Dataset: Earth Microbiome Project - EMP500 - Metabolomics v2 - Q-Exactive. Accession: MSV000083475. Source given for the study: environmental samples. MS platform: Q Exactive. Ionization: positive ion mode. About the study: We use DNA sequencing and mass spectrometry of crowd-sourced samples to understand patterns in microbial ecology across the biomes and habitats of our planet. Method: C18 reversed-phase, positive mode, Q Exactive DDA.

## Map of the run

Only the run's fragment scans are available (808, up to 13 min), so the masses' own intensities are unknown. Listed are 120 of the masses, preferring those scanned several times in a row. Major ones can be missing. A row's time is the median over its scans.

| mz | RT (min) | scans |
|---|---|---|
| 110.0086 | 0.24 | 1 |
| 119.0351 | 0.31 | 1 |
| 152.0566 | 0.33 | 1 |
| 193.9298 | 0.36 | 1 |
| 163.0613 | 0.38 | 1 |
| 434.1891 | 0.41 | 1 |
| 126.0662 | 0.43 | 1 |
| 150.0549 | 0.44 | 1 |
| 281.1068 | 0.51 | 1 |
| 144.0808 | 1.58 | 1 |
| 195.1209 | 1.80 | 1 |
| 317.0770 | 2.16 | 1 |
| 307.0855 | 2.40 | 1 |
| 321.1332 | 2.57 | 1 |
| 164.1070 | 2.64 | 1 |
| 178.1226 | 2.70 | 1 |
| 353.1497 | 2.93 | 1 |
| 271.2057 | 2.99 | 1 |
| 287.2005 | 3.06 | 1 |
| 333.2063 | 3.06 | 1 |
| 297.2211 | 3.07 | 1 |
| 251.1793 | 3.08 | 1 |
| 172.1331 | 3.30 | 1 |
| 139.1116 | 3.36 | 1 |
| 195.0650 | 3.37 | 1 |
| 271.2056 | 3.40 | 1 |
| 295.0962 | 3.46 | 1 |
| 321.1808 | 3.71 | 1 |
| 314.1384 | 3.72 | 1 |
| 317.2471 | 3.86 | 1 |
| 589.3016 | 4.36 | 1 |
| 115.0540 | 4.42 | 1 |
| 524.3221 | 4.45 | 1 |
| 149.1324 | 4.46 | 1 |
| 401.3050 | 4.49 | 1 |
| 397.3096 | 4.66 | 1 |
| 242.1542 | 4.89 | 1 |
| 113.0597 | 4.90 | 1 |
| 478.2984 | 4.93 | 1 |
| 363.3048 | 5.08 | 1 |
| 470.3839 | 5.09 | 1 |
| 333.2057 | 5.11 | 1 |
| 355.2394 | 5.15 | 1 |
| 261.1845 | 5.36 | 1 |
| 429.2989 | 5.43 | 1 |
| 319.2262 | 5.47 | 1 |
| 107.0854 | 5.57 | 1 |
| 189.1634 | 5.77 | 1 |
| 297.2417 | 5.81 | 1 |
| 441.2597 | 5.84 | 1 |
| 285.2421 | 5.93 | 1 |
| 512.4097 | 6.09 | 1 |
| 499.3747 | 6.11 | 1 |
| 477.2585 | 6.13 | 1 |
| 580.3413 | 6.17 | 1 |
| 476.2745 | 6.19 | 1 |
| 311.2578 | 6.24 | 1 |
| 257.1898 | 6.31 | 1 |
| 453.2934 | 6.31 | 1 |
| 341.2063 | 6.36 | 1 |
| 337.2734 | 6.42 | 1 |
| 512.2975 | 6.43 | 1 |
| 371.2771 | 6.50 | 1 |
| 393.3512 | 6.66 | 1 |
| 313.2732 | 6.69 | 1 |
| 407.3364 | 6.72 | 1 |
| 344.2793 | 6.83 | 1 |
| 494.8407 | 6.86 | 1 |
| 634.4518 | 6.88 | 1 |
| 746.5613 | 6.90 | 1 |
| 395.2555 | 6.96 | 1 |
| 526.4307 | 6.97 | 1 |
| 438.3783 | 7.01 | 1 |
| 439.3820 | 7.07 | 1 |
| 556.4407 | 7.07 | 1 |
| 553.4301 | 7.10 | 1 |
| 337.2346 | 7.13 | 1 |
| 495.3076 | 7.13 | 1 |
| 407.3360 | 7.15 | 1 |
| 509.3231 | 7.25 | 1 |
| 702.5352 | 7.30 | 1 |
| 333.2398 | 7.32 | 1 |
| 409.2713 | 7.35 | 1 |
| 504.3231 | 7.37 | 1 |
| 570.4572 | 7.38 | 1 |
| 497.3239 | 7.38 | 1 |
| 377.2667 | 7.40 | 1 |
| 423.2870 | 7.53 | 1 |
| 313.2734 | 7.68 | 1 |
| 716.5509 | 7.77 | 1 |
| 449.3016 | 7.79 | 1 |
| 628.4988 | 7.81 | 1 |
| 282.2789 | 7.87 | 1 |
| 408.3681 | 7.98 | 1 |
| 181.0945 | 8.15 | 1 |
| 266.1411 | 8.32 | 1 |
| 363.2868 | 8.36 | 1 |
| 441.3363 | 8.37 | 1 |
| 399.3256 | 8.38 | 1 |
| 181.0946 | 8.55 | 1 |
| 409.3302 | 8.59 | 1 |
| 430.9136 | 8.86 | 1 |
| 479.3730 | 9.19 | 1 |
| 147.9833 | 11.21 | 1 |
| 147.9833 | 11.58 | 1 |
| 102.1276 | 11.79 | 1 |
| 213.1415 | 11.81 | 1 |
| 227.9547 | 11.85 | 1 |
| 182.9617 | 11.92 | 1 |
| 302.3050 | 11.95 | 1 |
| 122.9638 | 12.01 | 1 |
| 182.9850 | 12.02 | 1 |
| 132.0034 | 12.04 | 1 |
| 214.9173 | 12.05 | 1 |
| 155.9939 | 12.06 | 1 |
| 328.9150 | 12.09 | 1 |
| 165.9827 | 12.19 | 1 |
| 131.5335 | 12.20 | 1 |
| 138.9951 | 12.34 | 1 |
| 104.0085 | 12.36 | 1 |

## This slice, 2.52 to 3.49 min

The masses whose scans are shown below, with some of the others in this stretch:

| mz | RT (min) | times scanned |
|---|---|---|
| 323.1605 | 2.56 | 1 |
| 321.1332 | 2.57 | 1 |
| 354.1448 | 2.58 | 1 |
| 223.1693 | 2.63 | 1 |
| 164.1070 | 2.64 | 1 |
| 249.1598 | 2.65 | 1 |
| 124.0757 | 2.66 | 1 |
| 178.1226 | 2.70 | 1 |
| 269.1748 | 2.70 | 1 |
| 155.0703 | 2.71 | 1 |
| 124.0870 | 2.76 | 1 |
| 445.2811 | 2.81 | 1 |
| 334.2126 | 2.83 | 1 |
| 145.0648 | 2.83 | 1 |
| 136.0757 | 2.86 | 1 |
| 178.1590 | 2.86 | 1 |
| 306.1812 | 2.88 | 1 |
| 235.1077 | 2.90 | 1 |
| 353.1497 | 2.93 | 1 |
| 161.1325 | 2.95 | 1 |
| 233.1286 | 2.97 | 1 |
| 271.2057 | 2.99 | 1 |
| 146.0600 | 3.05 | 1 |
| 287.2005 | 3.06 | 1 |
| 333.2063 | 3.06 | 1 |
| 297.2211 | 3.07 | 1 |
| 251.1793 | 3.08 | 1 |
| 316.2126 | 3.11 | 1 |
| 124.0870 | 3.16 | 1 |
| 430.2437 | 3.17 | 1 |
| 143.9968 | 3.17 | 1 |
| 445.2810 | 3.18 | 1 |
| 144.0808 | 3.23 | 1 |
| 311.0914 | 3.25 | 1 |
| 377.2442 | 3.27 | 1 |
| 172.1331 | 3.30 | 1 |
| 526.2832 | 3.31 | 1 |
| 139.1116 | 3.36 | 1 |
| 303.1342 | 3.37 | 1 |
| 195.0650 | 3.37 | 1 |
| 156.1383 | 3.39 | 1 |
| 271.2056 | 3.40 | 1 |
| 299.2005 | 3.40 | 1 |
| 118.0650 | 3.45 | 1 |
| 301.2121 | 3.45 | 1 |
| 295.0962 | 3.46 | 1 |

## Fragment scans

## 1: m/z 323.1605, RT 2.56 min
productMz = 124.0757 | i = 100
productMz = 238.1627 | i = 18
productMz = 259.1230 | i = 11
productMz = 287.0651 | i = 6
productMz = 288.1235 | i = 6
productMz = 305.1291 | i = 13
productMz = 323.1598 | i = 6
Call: The ion is C16H23N2O5+. A better scan would help confirm this. Confidence 0.92.
Annotated peaks: 323.1598 C16H23N2O5+ precursor; 288.1235 C16H18NO4+; 124.0757 C7H10NO+

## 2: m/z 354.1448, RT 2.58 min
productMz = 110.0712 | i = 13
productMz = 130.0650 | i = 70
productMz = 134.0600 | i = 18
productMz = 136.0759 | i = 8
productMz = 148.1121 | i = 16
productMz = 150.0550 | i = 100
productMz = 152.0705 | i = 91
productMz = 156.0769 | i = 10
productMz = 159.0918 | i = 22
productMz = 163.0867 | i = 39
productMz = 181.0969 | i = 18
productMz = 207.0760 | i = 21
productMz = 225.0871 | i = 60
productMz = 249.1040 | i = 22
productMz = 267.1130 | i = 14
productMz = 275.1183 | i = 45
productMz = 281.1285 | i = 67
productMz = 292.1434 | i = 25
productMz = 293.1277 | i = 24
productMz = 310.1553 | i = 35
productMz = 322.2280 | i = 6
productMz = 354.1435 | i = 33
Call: C19H20N3O4+; most likely C19H19N3O4 as [M+H]+. No structure assigned. Confidence 0.86.
Annotated peaks: 354.1435 C19H20N3O4+ precursor; 310.1553 C18H20N3O2+; 293.1277 C18H17N2O2+; 292.1434 C18H18N3O+; 281.1285 C17H17N2O2+; 275.1183 C18H15N2O+; 267.1130 C16H15N2O2+; 225.0871 C10H13N2O4+; 207.0760 C10H11N2O3+; 181.0969 C9H13N2O2+; 163.0867 C9H11N2O+; 159.0918 C10H11N2+; 156.0769 C6H10N3O2+; 152.0705 C8H10NO2+; 150.0550 C8H8NO2+; 148.1121 C10H14N+; 136.0759 C8H10NO+; 134.0600 C8H8NO+; 130.0650 C9H8N+; 110.0712 C5H8N3+
Candidates for C19H19N3O4 [M+H]+, with the chance of each: Cc1ncc(CO)c(C2NC(C(=O)O)Cc3c2[nH]c2ccccc32)c1O, p=46%; Cc1ncc(CO)c(C=NC(Cc2c[nH]c3ccccc23)C(=O)O)c1O, p=9%; O=C(O)C1=CC(=CC=NC(Cc2c[nH]c3ccccc23)C(=O)O)CCN1, p=3%; not listed, p=42%

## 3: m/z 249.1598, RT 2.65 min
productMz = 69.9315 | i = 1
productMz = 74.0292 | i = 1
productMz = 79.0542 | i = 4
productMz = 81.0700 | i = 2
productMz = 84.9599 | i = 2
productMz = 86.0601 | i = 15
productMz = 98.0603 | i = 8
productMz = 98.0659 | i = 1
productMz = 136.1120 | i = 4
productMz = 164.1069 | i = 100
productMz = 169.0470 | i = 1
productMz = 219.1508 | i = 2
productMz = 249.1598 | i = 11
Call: C14H21N2O2+; most likely C14H20N2O2 as [M+H]+. No structure assigned. Confidence 0.84.
Annotated peaks: 249.1598 C14H21N2O2+ precursor; 164.1069 C10H14NO+; 136.1120 C9H14N+; 98.0603 C5H8NO+; 86.0601 C4H8NO+

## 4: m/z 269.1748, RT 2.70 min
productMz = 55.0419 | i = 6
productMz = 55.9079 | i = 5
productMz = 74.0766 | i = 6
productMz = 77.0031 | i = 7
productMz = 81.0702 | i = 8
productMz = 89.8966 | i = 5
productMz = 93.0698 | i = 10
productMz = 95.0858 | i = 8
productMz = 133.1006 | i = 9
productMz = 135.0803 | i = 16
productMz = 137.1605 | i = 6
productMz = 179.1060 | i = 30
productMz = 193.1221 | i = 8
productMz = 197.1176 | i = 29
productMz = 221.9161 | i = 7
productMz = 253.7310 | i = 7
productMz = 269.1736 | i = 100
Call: Tentative composition C15H25O4+. Confidence 0.83.
Annotated peaks: 269.1736 C15H25O4+ precursor; 197.1176 C11H17O3+; 193.1221 C12H17O2+; 179.1060 C11H15O2+; 135.0803 C9H11O+; 133.1006 C10H13+; 95.0858 C7H11+; 93.0698 C7H9+; 81.0702 C6H9+
Candidates for C15H24O4 [M+H]+, with the chance of each: C=CC(C)OC(=O)C(=C)CCCCCC1OC1CO, p=6%; CCOC1=CC(=O)C(C)(CCC2OCCO2)C(C)C1, p=6%; C=C1CC(C2COC(C)(C)O2)C(C(=O)OC)C1(C)C, p=6%; ethyl 2-(8,11-dioxadispiro[3.2.47.24]tridecan-2-yl)acetate, CCOC(=O)CC1CC2(CCC3(CC2)OCCO3)C1, p=3%; not listed, p=79%

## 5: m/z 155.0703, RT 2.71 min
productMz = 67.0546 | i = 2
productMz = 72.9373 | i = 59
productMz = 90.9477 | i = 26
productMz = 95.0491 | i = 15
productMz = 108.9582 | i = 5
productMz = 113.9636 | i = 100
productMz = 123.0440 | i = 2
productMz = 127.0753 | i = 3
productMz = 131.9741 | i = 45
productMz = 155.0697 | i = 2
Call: The ion is C8H11O3+. Much of the strong signal is not assigned to this ion.

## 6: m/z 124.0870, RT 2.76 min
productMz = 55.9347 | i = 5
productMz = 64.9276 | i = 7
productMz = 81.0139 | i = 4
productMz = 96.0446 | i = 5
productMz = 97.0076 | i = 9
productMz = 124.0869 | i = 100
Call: The ion is C6H10N3+. A better scan would help confirm this.

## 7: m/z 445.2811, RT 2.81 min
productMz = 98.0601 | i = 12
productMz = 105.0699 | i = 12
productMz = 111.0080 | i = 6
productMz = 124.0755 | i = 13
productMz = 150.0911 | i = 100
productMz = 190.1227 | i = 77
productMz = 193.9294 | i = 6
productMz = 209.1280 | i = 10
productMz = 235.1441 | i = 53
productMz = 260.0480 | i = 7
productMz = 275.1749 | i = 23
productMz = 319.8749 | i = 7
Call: Tentative formulas, best first: C24H37N4O4+ 0.42. Small ions: 150.0911 C9H12NO+, 124.0755 C7H10NO+, 111.0080 C5H3O3+, 105.0699 C8H9+, 98.0601 C5H8NO+.

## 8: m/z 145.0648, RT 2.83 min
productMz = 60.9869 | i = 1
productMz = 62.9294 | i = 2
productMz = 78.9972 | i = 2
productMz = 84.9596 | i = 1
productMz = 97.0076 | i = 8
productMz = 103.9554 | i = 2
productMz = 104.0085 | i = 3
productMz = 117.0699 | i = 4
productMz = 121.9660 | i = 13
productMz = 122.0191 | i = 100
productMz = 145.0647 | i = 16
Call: The ion is C10H9O+. Possibly formed in the source. Much of the strong signal is not assigned to this ion.

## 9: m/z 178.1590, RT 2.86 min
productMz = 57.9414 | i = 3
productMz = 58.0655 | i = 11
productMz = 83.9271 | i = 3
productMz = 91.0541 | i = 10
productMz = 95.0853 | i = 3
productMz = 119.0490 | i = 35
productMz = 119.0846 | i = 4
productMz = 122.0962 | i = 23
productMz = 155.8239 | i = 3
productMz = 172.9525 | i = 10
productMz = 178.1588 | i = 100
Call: The ion is C12H20N+. Confidence 1.00.
Annotated peaks: 178.1588 C12H20N+ precursor; 122.0962 C8H12N+; 119.0846 C9H11+; 95.0853 C7H11+; 91.0541 C7H7+; 58.0655 C3H8N+

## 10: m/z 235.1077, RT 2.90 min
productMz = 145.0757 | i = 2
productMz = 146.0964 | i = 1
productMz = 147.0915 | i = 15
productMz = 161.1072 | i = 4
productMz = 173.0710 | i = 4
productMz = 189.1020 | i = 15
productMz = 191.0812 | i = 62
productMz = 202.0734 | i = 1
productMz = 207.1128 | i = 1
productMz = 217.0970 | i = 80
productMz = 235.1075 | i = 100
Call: Tentatively 4-(2-hydroxyethyl)-6,7-dimethyl-1H-quinoxaline-2,3-dione, Cc1cc2[nH]c(=O)c(=O)n(CCO)c2cc1C (C12H14N2O3, [M+H]+). Confidence 0.56.
Annotated peaks: 235.1075 C12H15N2O3+ precursor; 217.0970 C12H13N2O2+; 191.0812 C10H11N2O2+; 189.1020 C11H13N2O+; 173.0710 C10H9N2O+; 161.1072 C10H13N2+; 147.0915 C9H11N2+
Candidates for C12H14N2O3 [M+H]+, with the chance of each: 4-(2-hydroxyethyl)-6,7-dimethyl-1H-quinoxaline-2,3-dione, Cc1cc2[nH]c(=O)c(=O)n(CCO)c2cc1C, p=56%; not listed, p=44%

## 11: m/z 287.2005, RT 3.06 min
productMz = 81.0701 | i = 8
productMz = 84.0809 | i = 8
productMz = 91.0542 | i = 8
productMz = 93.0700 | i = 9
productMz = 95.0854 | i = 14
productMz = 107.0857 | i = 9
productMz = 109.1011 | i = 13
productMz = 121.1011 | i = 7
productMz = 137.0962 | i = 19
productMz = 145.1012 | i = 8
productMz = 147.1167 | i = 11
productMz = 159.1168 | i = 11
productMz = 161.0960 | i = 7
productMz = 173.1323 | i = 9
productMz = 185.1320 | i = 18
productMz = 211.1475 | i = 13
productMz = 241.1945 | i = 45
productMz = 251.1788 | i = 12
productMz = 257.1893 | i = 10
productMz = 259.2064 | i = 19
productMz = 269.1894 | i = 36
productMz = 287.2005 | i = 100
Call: Mass differences fit H2O to 269.1894, CO to 259.2064, 2 H2O to 251.1788, CH2O2 to 241.1945. Small ions: 173.1323 C13H17+, 159.1168 C12H15+, 147.1167 C11H15+, 145.1012 C11H13+, 137.0962 C9H13O+, 121.1011 C9H13+, 109.1011 C8H13+, 107.0857 C8H11+, 95.0854 C7H11+, 93.0700 C7H9+, 91.0542 C7H7+, 84.0809 C5H10N+, 81.0701 C6H9+.

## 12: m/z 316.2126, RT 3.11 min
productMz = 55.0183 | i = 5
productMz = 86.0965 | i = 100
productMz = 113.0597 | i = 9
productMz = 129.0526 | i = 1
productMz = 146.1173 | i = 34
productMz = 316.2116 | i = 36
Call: Tentative composition C16H30NO5+. A better scan would help confirm this. Confidence 0.69.
Annotated peaks: 316.2116 C16H30NO5+ precursor; 146.1173 C7H16NO2+; 113.0597 C6H9O2+; 86.0965 C5H12N+; 55.0183 C3H3O+

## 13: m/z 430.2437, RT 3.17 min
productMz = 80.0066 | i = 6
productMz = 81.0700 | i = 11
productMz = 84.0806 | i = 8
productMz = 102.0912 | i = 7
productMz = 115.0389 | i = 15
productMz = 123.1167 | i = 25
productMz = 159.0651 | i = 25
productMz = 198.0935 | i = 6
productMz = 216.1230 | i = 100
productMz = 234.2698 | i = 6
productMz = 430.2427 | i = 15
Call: Likely COC(=O)CCC(=O)OCCN1C(C)(C)CC(OC(=O)CCC(=O)OC)CC1(C)C (C21H35NO8, [M+H]+). Confidence 0.76. Class: Carboxylic acids and derivatives.
Annotated peaks: 430.2427 C21H36NO8+ precursor; 216.1230 C10H18NO4+; 159.0651 C7H11O4+; 123.1167 C9H15+; 115.0389 C5H7O3+; 102.0912 C5H12NO+; 84.0806 C5H10N+ tetrahydropyridinium (piperidine type); 81.0700 C6H9+
Candidates for C21H35NO8 [M+H]+, with the chance of each: COC(=O)CCC(=O)OCCN1C(C)(C)CC(OC(=O)CCC(=O)OC)CC1(C)C, p=76%; not listed, p=24%

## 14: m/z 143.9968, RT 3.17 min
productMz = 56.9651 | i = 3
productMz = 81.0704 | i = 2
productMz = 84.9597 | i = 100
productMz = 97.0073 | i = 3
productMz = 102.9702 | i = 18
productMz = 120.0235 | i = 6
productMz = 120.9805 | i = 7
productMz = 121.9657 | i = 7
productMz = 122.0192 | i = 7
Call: Reads as inorganic or metal-containing ion. Confidence 0.80.

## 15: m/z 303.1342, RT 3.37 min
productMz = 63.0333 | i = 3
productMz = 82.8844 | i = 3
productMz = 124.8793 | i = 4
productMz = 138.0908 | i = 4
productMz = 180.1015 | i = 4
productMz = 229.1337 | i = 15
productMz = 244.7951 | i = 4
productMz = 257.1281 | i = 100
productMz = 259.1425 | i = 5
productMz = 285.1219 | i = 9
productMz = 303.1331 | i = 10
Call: C16H19N2O4+; most likely C16H18N2O4 as [M+H]+. No structure assigned. Confidence 0.92.
Annotated peaks: 303.1331 C16H19N2O4+ precursor; 257.1281 C15H17N2O2+; 229.1337 C14H17N2O+; 180.1015 C10H14NO2+
Candidates for C16H18N2O4 [M+H]+, with the chance of each: C=CC1=C(C)C(=CC2=C(C)C(CCC(=O)O)C(=O)N2)NC1=O, p=10%; CCC1=C(C)C(=O)NC1=CC1=NC(=O)C(CCC(=O)O)=C1C (in silico), p=7%; not listed, p=83%

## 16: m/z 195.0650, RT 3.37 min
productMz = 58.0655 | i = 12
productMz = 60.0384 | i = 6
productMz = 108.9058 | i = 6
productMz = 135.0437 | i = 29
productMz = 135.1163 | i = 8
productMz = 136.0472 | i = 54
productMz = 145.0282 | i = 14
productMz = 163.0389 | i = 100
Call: C10H11O4+; most likely C10H10O4 as [M+H]+. No structure assigned. Confidence 0.95.
Annotated peaks: 163.0389 C9H7O3+; 145.0282 C9H5O2+; 135.0437 C8H7O2+

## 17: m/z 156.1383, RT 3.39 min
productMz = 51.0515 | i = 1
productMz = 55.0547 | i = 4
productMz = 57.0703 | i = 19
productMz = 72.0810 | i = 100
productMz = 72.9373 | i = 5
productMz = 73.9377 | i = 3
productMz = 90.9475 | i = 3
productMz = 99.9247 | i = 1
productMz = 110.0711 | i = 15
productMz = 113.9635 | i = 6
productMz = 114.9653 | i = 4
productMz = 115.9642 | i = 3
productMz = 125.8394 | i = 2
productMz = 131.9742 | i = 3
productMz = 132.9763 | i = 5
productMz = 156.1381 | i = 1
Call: C9H18NO+; most likely C9H17NO as [M+H]+. No structure assigned. Confidence 0.71.
Annotated peaks: 156.1381 C9H18NO+ precursor; 72.0810 C4H10N+; 57.0703 C4H9+; 55.0547 C4H7+

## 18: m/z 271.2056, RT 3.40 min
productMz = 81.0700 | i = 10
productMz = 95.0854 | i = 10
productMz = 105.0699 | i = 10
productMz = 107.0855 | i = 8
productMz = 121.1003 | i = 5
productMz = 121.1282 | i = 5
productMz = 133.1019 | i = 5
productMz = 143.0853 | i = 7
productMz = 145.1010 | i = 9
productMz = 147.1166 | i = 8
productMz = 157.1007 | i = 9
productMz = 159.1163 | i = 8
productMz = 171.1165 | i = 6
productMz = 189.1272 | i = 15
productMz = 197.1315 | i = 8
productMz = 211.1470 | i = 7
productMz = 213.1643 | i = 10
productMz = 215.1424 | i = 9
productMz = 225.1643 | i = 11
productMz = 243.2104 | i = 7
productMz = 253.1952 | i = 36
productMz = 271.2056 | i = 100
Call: The ion is C19H27O+. Confidence 1.00. Class: Steroids and steroid derivatives.
Annotated peaks: 271.2056 C19H27O+ precursor; 253.1952 C19H25+; 243.2104 C18H27+; 225.1643 C17H21+; 215.1424 C15H19O+; 213.1643 C16H21+; 197.1315 C15H17+; 189.1272 C13H17O+; 171.1165 C13H15+; 159.1163 C12H15+; 157.1007 C12H13+; 147.1166 C11H15+; 145.1010 C11H13+; 143.0853 C11H11+; 133.1019 C10H13+; 121.1003 C9H13+; 107.0855 C8H11+; 105.0699 C8H9+; 95.0854 C7H11+; 81.0700 C6H9+

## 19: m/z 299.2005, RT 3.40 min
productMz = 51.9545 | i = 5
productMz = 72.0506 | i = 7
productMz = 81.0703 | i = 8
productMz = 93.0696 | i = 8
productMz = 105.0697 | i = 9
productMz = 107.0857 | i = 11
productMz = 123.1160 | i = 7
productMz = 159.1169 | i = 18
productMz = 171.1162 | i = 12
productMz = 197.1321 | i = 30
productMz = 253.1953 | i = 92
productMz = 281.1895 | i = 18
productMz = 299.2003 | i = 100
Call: The ion is C20H27O2+. Confidence 1.00. Class: Prenol lipids.
Annotated peaks: 299.2003 C20H27O2+ precursor; 281.1895 C20H25O+; 253.1953 C19H25+; 197.1321 C15H17+; 171.1162 C13H15+; 159.1169 C12H15+; 123.1160 C9H15+; 107.0857 C8H11+; 105.0697 C8H9+; 93.0696 C7H9+; 81.0703 C6H9+

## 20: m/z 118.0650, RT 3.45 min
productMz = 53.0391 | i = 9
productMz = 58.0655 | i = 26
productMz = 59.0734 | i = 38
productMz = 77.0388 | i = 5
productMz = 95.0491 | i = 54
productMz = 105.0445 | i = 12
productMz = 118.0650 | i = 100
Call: The ion is C8H8N+.

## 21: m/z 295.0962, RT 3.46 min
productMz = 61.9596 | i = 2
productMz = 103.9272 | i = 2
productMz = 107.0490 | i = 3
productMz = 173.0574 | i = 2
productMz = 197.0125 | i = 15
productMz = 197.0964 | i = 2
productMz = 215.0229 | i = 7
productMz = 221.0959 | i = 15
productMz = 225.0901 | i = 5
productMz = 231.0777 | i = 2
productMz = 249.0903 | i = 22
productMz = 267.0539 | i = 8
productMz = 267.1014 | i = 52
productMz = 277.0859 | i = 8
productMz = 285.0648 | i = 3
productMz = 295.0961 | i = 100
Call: The ion is C18H15O4+. Confidence 1.00.
Annotated peaks: 295.0961 C18H15O4+ precursor; 277.0859 C18H13O3+; 267.1014 C17H15O3+; 249.0903 C17H13O2+; 225.0901 C15H13O2+; 221.0959 C16H13O+; 197.0964 C14H13O+; 107.0490 C7H7O+

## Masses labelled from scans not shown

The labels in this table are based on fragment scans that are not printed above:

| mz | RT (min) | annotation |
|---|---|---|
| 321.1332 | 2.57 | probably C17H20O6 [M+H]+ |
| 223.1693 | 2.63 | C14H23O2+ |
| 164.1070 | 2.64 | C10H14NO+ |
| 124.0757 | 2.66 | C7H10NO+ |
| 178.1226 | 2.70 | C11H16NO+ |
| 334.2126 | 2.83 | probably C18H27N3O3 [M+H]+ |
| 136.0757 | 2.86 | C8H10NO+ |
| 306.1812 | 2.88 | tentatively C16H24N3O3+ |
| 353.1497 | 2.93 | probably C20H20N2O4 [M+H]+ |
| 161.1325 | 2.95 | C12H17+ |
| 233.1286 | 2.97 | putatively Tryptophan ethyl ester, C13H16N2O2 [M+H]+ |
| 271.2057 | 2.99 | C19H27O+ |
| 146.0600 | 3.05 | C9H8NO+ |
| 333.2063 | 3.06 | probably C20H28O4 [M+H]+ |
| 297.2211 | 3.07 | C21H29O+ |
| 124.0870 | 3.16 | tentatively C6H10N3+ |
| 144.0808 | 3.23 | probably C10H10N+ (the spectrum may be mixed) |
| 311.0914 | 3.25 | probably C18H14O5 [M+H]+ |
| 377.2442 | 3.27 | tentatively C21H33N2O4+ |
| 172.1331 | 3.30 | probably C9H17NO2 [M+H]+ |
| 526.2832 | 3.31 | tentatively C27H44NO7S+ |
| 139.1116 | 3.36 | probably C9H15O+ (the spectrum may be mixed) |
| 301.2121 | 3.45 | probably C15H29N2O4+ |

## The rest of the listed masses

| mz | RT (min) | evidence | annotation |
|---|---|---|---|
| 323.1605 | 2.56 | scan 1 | probably C16H23N2O5+ |
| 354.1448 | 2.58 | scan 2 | probably C19H19N3O4 [M+H]+ |
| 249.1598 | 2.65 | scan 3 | probably C14H20N2O2 [M+H]+ |
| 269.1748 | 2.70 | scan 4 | tentatively C15H25O4+ |
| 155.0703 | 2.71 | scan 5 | probably C8H11O3+ (the spectrum may be mixed) |
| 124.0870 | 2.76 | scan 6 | probably C6H10N3+ |
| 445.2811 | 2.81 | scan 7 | unknown |
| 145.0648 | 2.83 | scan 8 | probably C10H9O+ (the spectrum may be mixed) |
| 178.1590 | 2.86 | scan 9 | C12H20N+ |
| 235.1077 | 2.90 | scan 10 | tentatively 4-(2-hydroxyethyl)-6,7-dimethyl-1H-quinoxaline-2,3-dione, C12H14N2O3 [M+H]+ |
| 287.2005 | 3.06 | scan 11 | unknown |
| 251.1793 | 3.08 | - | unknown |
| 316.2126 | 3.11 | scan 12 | tentatively C16H30NO5+ |
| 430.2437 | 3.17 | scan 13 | likely COC(=O)CCC(=O)OCCN1C(C)(C)CC(OC(=O)CCC(=O)OC)CC1(C)C, C21H35NO8 [M+H]+, usually a lab contaminant |
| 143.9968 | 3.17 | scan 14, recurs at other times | probably an inorganic or metal-containing ion (perhaps background, or a peak's tail) |
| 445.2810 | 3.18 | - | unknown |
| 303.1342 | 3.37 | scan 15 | probably C16H18N2O4 [M+H]+ |
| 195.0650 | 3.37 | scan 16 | probably C10H10O4 [M+H]+ |
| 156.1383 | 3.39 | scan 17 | probably C9H17NO [M+H]+ |
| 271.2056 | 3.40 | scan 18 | C19H27O+ |
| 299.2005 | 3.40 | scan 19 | C20H27O2+ |
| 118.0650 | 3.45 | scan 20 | probably C8H8N+ |
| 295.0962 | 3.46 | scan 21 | C18H15O4+ |